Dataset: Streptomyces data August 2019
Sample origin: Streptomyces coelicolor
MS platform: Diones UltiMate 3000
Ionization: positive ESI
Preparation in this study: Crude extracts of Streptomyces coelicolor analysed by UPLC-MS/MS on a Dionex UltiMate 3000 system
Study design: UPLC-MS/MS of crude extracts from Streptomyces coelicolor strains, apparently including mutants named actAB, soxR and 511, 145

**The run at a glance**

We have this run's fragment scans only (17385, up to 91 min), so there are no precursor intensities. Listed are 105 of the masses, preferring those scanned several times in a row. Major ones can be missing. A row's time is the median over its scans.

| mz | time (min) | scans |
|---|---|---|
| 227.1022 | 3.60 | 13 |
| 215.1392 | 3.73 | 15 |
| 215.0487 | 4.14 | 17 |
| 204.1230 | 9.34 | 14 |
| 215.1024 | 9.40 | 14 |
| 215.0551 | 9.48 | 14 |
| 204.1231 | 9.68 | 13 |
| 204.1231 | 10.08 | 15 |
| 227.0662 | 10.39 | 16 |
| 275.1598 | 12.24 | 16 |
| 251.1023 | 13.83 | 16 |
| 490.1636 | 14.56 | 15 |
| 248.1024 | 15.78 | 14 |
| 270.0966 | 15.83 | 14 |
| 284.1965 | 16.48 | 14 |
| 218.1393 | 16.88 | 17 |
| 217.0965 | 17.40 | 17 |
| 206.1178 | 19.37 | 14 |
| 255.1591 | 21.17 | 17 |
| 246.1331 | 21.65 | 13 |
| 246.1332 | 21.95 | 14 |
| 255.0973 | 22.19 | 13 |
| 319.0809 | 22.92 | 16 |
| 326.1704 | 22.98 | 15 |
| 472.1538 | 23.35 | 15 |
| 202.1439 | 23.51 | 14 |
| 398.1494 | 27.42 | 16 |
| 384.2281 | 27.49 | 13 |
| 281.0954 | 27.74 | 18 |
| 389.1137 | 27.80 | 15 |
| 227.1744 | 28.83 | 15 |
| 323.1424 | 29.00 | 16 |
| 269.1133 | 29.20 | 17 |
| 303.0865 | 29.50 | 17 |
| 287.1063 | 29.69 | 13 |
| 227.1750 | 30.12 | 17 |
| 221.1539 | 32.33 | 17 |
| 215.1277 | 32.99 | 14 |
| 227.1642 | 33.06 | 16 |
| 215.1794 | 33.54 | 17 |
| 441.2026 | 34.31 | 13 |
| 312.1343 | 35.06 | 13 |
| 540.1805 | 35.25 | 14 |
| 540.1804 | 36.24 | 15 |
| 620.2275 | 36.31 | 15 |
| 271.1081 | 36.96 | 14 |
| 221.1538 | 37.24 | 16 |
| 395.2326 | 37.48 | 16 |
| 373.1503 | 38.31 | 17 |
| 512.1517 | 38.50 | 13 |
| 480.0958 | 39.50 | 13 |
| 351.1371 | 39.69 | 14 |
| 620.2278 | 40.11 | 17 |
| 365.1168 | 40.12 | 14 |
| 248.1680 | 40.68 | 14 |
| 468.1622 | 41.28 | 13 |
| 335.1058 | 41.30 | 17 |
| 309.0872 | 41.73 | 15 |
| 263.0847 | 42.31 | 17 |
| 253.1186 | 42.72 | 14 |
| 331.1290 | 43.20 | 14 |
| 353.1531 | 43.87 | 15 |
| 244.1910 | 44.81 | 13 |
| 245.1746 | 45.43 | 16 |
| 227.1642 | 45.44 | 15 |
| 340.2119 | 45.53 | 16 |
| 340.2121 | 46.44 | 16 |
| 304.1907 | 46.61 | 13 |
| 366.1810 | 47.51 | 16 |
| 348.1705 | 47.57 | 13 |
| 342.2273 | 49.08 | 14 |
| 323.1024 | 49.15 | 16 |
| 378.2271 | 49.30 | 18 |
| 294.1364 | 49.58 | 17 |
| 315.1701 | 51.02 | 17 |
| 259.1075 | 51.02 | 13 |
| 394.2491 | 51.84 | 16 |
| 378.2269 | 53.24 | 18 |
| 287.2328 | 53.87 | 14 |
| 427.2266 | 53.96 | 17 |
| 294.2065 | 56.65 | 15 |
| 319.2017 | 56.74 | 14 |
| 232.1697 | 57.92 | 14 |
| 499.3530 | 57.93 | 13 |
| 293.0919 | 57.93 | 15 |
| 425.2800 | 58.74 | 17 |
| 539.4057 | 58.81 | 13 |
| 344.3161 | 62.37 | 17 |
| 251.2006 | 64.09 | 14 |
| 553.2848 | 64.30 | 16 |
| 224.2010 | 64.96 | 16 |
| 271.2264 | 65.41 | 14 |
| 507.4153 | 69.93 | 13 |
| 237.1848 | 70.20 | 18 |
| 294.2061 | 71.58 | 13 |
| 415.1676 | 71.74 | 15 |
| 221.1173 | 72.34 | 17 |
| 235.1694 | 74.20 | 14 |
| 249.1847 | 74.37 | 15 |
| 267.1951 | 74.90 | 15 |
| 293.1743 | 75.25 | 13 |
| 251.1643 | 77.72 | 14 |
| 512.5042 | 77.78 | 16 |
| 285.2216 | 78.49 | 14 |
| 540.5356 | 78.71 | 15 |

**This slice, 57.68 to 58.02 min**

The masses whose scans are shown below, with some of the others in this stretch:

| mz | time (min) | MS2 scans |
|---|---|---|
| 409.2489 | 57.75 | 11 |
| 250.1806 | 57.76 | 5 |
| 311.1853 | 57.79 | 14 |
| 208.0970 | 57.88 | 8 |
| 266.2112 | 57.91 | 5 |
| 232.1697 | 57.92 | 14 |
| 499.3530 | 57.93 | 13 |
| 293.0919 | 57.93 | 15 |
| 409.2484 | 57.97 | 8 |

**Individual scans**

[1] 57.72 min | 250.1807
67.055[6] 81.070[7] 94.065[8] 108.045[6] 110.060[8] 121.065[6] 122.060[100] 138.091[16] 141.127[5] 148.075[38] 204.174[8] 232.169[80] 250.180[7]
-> C15H24NO2+; most likely C15H23NO2 as [M+H]+. No structure assigned. Confidence 0.94.
Assigned peaks: 67.055 C5H7+ loss of C10H17NO2; 81.070 C6H9+ loss of C9H15NO2; 94.065 C6H8N+ loss of C9H16O2; 108.045 C6H6NO+ loss of C9H18O; 110.060 C6H8NO+ loss of C9H16O; 121.065 C8H9O+ loss of C7H15NO; 122.060 C7H8NO+ loss of C8H16O; 138.091 C8H12NO+ loss of C7H12O; 141.127 C9H17O+ loss of C6H7NO; 148.075 C9H10NO+ loss of C6H14O; 204.174 C14H22N+ loss of CH2O2; 232.169 C15H22NO+ loss of H2O; 250.180 C15H24NO2+ (precursor)

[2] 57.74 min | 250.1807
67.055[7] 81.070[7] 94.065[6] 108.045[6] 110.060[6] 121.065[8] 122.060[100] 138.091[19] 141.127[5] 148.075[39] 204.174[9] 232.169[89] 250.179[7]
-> Ion formula C15H24NO2+; adduct and structure open. Confidence 1.00.
Assigned peaks: 67.055 C5H7+ loss of C10H17NO2; 81.070 C6H9+ loss of C9H15NO2; 94.065 C6H8N+ loss of C9H16O2; 108.045 C6H6NO+ loss of C9H18O; 110.060 C6H8NO+ loss of C9H16O; 121.065 C8H9O+ loss of C7H15NO; 122.060 C7H8NO+ loss of C8H16O; 138.091 C8H12NO+ loss of C7H12O; 141.127 C9H17O+ loss of C6H7NO; 148.075 C9H10NO+ loss of C6H14O; 204.174 C14H22N+ loss of CH2O2; 232.169 C15H22NO+ loss of H2O; 250.179 C15H24NO2+ (precursor)

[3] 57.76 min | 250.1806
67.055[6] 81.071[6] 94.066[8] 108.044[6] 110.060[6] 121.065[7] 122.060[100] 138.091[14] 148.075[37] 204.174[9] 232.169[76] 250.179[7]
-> Ion formula C15H24NO2+; adduct and structure open. Confidence 1.00.
Assigned peaks: 67.055 C5H7+ loss of C10H17NO2; 81.071 C6H9+ loss of C9H15NO2; 94.066 C6H8N+ loss of C9H16O2; 108.044 C6H6NO+ loss of C9H18O; 110.060 C6H8NO+ loss of C9H16O; 121.065 C8H9O+ loss of C7H15NO; 122.060 C7H8NO+ loss of C8H16O; 138.091 C8H12NO+ loss of C7H12O; 148.075 C9H10NO+ loss of C6H14O; 204.174 C14H22N+ loss of CH2O2; 232.169 C15H22NO+ loss of H2O; 250.179 C15H24NO2+ (precursor)

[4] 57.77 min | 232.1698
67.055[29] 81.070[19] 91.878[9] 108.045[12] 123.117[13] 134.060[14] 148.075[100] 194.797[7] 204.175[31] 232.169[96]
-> Ion formula C15H22NO+; adduct and structure open. Confidence 1.00.
Assigned peaks: 67.055 C5H7+ loss of C10H15NO; 81.070 C6H9+ loss of C9H13NO; 108.045 C6H6NO+ loss of C9H16; 123.117 C9H15+ loss of C6H7NO; 134.060 C8H8NO+ loss of C7H14; 148.075 C9H10NO+ loss of C6H12; 204.175 C14H22N+ loss of CO; 232.169 C15H22NO+ (precursor)

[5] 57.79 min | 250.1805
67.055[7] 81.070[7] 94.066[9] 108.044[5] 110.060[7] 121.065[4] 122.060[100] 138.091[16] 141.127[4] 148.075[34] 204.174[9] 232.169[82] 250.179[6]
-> Ion formula C15H24NO2+; adduct and structure open. Confidence 1.00.
Assigned peaks: 67.055 C5H7+ loss of C10H17NO2; 81.070 C6H9+ loss of C9H15NO2; 94.066 C6H8N+ loss of C9H16O2; 108.044 C6H6NO+ loss of C9H18O; 110.060 C6H8NO+ loss of C9H16O; 121.065 C8H9O+ loss of C7H15NO; 122.060 C7H8NO+ loss of C8H16O; 138.091 C8H12NO+ loss of C7H12O; 141.127 C9H17O+ loss of C6H7NO; 148.075 C9H10NO+ loss of C6H14O; 204.174 C14H22N+ loss of CH2O2; 232.169 C15H22NO+ loss of H2O; 250.179 C15H24NO2+ (precursor)

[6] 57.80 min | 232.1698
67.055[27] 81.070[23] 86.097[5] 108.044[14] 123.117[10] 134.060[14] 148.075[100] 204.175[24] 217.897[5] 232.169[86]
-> Ion formula C15H22NO+; adduct and structure open. Confidence 1.00.
Assigned peaks: 67.055 C5H7+ loss of C10H15NO; 81.070 C6H9+ loss of C9H13NO; 86.097 C5H12N+ loss of C10H10O; 108.044 C6H6NO+ loss of C9H16; 123.117 C9H15+ loss of C6H7NO; 134.060 C8H8NO+ loss of C7H14; 148.075 C9H10NO+ loss of C6H12; 204.175 C14H22N+ loss of CO; 232.169 C15H22NO+ (precursor)

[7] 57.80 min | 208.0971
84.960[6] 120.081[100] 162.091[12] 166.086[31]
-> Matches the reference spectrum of N-acetylphenylalanine. Formula C11H13NO3, ion [M+H]+, structure OC(=O)C(Cc1ccccc1)NC(C)=O.
Assigned peaks: 120.081 C8H10N+ phenylalanine immonium; 162.091 C10H12NO+ loss of CH2O2; 166.086 C9H12NO2+ loss of C2H2O

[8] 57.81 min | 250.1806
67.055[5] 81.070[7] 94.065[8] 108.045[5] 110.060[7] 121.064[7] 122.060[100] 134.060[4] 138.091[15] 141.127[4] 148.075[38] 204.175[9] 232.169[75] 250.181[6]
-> Ion formula C15H24NO2+; adduct and structure open. Confidence 1.00.
Assigned peaks: 67.055 C5H7+ loss of C10H17NO2; 81.070 C6H9+ loss of C9H15NO2; 94.065 C6H8N+ loss of C9H16O2; 108.045 C6H6NO+ loss of C9H18O; 110.060 C6H8NO+ loss of C9H16O; 121.064 C8H9O+ loss of C7H15NO; 122.060 C7H8NO+ loss of C8H16O; 134.060 C8H8NO+ loss of C7H16O; 138.091 C8H12NO+ loss of C7H12O; 141.127 C9H17O+ loss of C6H7NO; 148.075 C9H10NO+ loss of C6H14O; 204.175 C14H22N+ loss of CH2O2; 232.169 C15H22NO+ loss of H2O; 250.181 C15H24NO2+ (precursor)

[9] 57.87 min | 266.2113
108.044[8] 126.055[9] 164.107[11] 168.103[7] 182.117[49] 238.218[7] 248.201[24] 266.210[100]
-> C16H28NO2+; most likely C16H27NO2 as [M+H]+. No structure assigned. Confidence 0.72.
Ranked candidates for C16H27NO2 [M+H]+: 0.08 (5-decoxy-2-pyridinyl)methanol, CCCCCCCCCCOc1ccc(CO)nc1; 0.04 CCCCCCN=C(C)C1=C(O)CC(C)(C)CC1=O; 0.04 (3-decoxy-2-pyridinyl)methanol, CCCCCCCCCCOc1cccnc1CO; 0.84 other
Assigned peaks: 108.044 C6H6NO+ loss of C10H22O; 126.055 C6H8NO2+ loss of C10H20; 164.107 C10H14NO+ loss of C6H14O; 168.103 C9H14NO2+ loss of C7H14; 182.117 C10H16NO2+ loss of C6H12; 238.218 C15H28NO+ loss of CO; 248.201 C16H26NO+ loss of H2O; 266.210 C16H28NO2+ (precursor)

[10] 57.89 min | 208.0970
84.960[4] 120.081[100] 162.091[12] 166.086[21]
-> [M+H]+ of N-acetylphenylalanine (C11H13NO3); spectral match. c1ccccc1CC(NC(C)=O)C(=O)O.
Assigned peaks: 120.081 C8H10N+ phenylalanine immonium; 162.091 C10H12NO+ loss of CH2O2; 166.086 C9H12NO2+ loss of C2H2O

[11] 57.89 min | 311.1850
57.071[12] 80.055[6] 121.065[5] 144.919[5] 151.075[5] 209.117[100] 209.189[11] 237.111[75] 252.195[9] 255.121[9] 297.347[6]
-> C17H27O5+; most likely C17H26O5 as [M+H]+. No structure assigned. Confidence 0.80.
Assigned peaks: 57.071 C4H9+; 121.065 C8H9O+ loss of C9H18O4; 151.075 C9H11O2+ loss of C8H16O3; 209.117 C12H17O3+ loss of C5H10O2; 209.189 C14H25O+ loss of C3H2O4; 237.111 C13H17O4+ loss of C4H10O; 255.121 C13H19O5+ loss of C4H8

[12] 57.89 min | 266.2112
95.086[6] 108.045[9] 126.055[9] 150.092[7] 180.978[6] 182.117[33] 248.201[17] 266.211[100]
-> C16H28NO2+; most likely C16H27NO2 as [M+H]+. No structure assigned. Confidence 0.71.
Ranked candidates for C16H27NO2 [M+H]+: 0.08 (5-decoxy-2-pyridinyl)methanol, CCCCCCCCCCOc1ccc(CO)nc1; 0.04 CCCCCCN=C(C)C1=C(O)CC(C)(C)CC1=O; 0.04 (3-decoxy-2-pyridinyl)methanol, CCCCCCCCCCOc1cccnc1CO; 0.84 other
Assigned peaks: 95.086 C7H11+ loss of C9H17NO2; 108.045 C6H6NO+ loss of C10H22O; 126.055 C6H8NO2+ loss of C10H20; 150.092 C9H12NO+ loss of C7H16O; 182.117 C10H16NO2+ loss of C6H12; 248.201 C16H26NO+ loss of H2O; 266.211 C16H28NO2+ (precursor)

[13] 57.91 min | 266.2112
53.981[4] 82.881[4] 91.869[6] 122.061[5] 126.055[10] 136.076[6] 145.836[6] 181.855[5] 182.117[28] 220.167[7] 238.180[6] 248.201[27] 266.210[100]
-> C16H28NO2+; most likely C16H27NO2 as [M+H]+. No structure assigned. Confidence 0.74.
Ranked candidates for C16H27NO2 [M+H]+: 0.17 CCCCC(C)C=C1CC(C)(O)C2CCCN2C1=O; 0.04 1,3-dihexylpyrrole-2,5-dione, CCCCCCC1=CC(=O)N(CCCCCC)C1=O; 0.03 CC1CC23C4CCCN2CCCC3C(CC4O)C1O; 0.76 other
Assigned peaks: 122.061 C7H8NO+ loss of C9H20O; 126.055 C6H8NO2+ loss of C10H20; 136.076 C8H10NO+ loss of C8H18O; 182.117 C10H16NO2+ loss of C6H12; 220.167 C14H22NO+ loss of C2H6O; 238.180 C14H24NO2+ loss of C2H4; 248.201 C16H26NO+ loss of H2O; 266.210 C16H28NO2+ (precursor)

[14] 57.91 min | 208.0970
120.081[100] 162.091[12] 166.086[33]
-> Tentatively N-acetylphenylalanine, CC(=O)NC(Cc1ccccc1)C(=O)O (C11H13NO3, [M+H]+). Confidence 0.61.
Ranked candidates for C11H13NO3 [M+H]+: 0.61 N-acetylphenylalanine, CC(=O)NC(Cc1ccccc1)C(=O)O; 0.39 other
Assigned peaks: 120.081 C8H10N+ loss of C3H4O3; 162.091 C10H12NO+ loss of CH2O2; 166.086 C9H12NO2+ loss of C2H2O

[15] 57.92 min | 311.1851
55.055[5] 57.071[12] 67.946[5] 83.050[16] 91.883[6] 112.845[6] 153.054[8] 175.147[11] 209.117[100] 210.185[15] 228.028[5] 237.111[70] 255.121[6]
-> C17H27O5+; most likely C17H26O5 as [M+H]+. No structure assigned. Confidence 0.79.
Assigned peaks: 55.055 C4H7+; 57.071 C4H9+; 83.050 C5H7O+; 153.054 C8H9O3+ loss of C9H18O2; 175.147 C13H19+ loss of C4H8O5; 209.117 C12H17O3+ loss of C5H10O2; 237.111 C13H17O4+ loss of C4H10O; 255.121 C13H19O5+ loss of C4H8

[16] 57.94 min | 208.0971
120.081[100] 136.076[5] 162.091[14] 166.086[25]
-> Tentatively N-acetylphenylalanine, CC(=O)NC(Cc1ccccc1)C(=O)O (C11H13NO3, [M+H]+). Confidence 0.61.
Ranked candidates for C11H13NO3 [M+H]+: 0.61 N-acetylphenylalanine, CC(=O)NC(Cc1ccccc1)C(=O)O; 0.39 other
Assigned peaks: 120.081 C8H10N+ loss of C3H4O3; 136.076 C8H10NO+ loss of C3H4O2; 162.091 C10H12NO+ loss of CH2O2; 166.086 C9H12NO2+ loss of C2H2O

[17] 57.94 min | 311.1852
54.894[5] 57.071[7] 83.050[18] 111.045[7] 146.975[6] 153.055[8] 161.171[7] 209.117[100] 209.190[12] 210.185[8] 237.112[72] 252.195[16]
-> C17H27O5+; most likely C17H26O5 as [M+H]+. No structure assigned. A better scan would help confirm this. Confidence 0.78.
Assigned peaks: 57.071 C4H9+; 83.050 C5H7O+; 111.045 C6H7O2+; 153.055 C8H9O3+ loss of C9H18O2; 209.117 C12H17O3+ loss of C5H10O2; 209.190 C14H25O+ loss of C3H2O4; 237.112 C13H17O4+ loss of C4H10O

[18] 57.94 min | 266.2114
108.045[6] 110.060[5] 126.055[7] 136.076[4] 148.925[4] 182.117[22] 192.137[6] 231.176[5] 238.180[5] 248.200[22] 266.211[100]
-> Ion formula C16H28NO2+; adduct and structure open. Confidence 0.96.
Ranked candidates for C16H27NO2 [M+H]+: 0.08 (5-decoxy-2-pyridinyl)methanol, CCCCCCCCCCOc1ccc(CO)nc1; 0.04 CCCCCCN=C(C)C1=C(O)CC(C)(C)CC1=O; 0.04 (3-decoxy-2-pyridinyl)methanol, CCCCCCCCCCOc1cccnc1CO; 0.84 other
Assigned peaks: 108.045 C6H6NO+ loss of C10H22O; 110.060 C6H8NO+ loss of C10H20O; 126.055 C6H8NO2+ loss of C10H20; 136.076 C8H10NO+ loss of C8H18O; 182.117 C10H16NO2+ loss of C6H12; 192.137 C12H18NO+ loss of C4H10O; 231.176 C16H23O+ loss of H2O + NH3; 238.180 C14H24NO2+ loss of C2H4; 248.200 C16H26NO+ loss of H2O; 266.211 C16H28NO2+ (precursor)

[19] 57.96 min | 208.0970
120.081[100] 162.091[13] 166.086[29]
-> Tentatively N-acetylphenylalanine, CC(=O)NC(Cc1ccccc1)C(=O)O (C11H13NO3, [M+H]+). Confidence 0.61.
Ranked candidates for C11H13NO3 [M+H]+: 0.61 N-acetylphenylalanine, CC(=O)NC(Cc1ccccc1)C(=O)O; 0.39 other
Assigned peaks: 120.081 C8H10N+ loss of C3H4O3; 162.091 C10H12NO+ loss of CH2O2; 166.086 C9H12NO2+ loss of C2H2O

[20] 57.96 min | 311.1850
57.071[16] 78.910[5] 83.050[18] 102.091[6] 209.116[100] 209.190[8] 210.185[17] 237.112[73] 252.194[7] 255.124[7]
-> C17H27O5+; most likely C17H26O5 as [M+H]+. No structure assigned. A better scan would help confirm this. Confidence 0.78.
Assigned peaks: 57.071 C4H9+; 83.050 C5H7O+; 209.116 C12H17O3+ loss of C5H10O2; 209.190 C14H25O+ loss of C3H2O4; 237.112 C13H17O4+ loss of C4H10O; 255.124 C13H19O5+ loss of C4H8

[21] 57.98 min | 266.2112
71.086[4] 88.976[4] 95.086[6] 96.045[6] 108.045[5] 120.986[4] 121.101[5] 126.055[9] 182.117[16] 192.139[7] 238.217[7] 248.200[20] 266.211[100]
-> C16H28NO2+; most likely C16H27NO2 as [M+H]+. No structure assigned. Confidence 0.74.
Assigned peaks: 71.086 C5H11+ loss of C11H17NO2; 95.086 C7H11+ loss of C9H17NO2; 96.045 C5H6NO+ loss of C11H22O; 108.045 C6H6NO+ loss of C10H22O; 121.101 C9H13+ loss of C7H15NO2; 126.055 C6H8NO2+ loss of C10H20; 182.117 C10H16NO2+ loss of C6H12; 192.139 C12H18NO+ loss of C4H10O; 238.217 C15H28NO+ loss of CO; 248.200 C16H26NO+ loss of H2O; 266.211 C16H28NO2+ (precursor)

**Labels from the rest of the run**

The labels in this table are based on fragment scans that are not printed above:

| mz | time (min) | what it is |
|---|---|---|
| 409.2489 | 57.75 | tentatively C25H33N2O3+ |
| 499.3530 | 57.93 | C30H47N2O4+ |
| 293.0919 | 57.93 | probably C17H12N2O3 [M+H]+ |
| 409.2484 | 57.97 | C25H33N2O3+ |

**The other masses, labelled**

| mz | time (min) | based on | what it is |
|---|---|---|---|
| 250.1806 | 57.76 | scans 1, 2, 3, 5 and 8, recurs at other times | probably C15H23NO2 [M+H]+ (perhaps background, or a peak's tail) |
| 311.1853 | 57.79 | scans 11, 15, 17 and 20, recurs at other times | probably C17H26O5 [M+H]+ (perhaps background, or a peak's tail) |
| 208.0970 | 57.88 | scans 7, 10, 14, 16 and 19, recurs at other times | putatively N-acetylphenylalanine, C11H13NO3 [M+H]+ (perhaps background, or a peak's tail) |
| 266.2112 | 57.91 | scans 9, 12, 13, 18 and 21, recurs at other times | probably C16H27NO2 [M+H]+ (perhaps background, or a peak's tail) |
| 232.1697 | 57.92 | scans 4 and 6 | C15H22NO+ |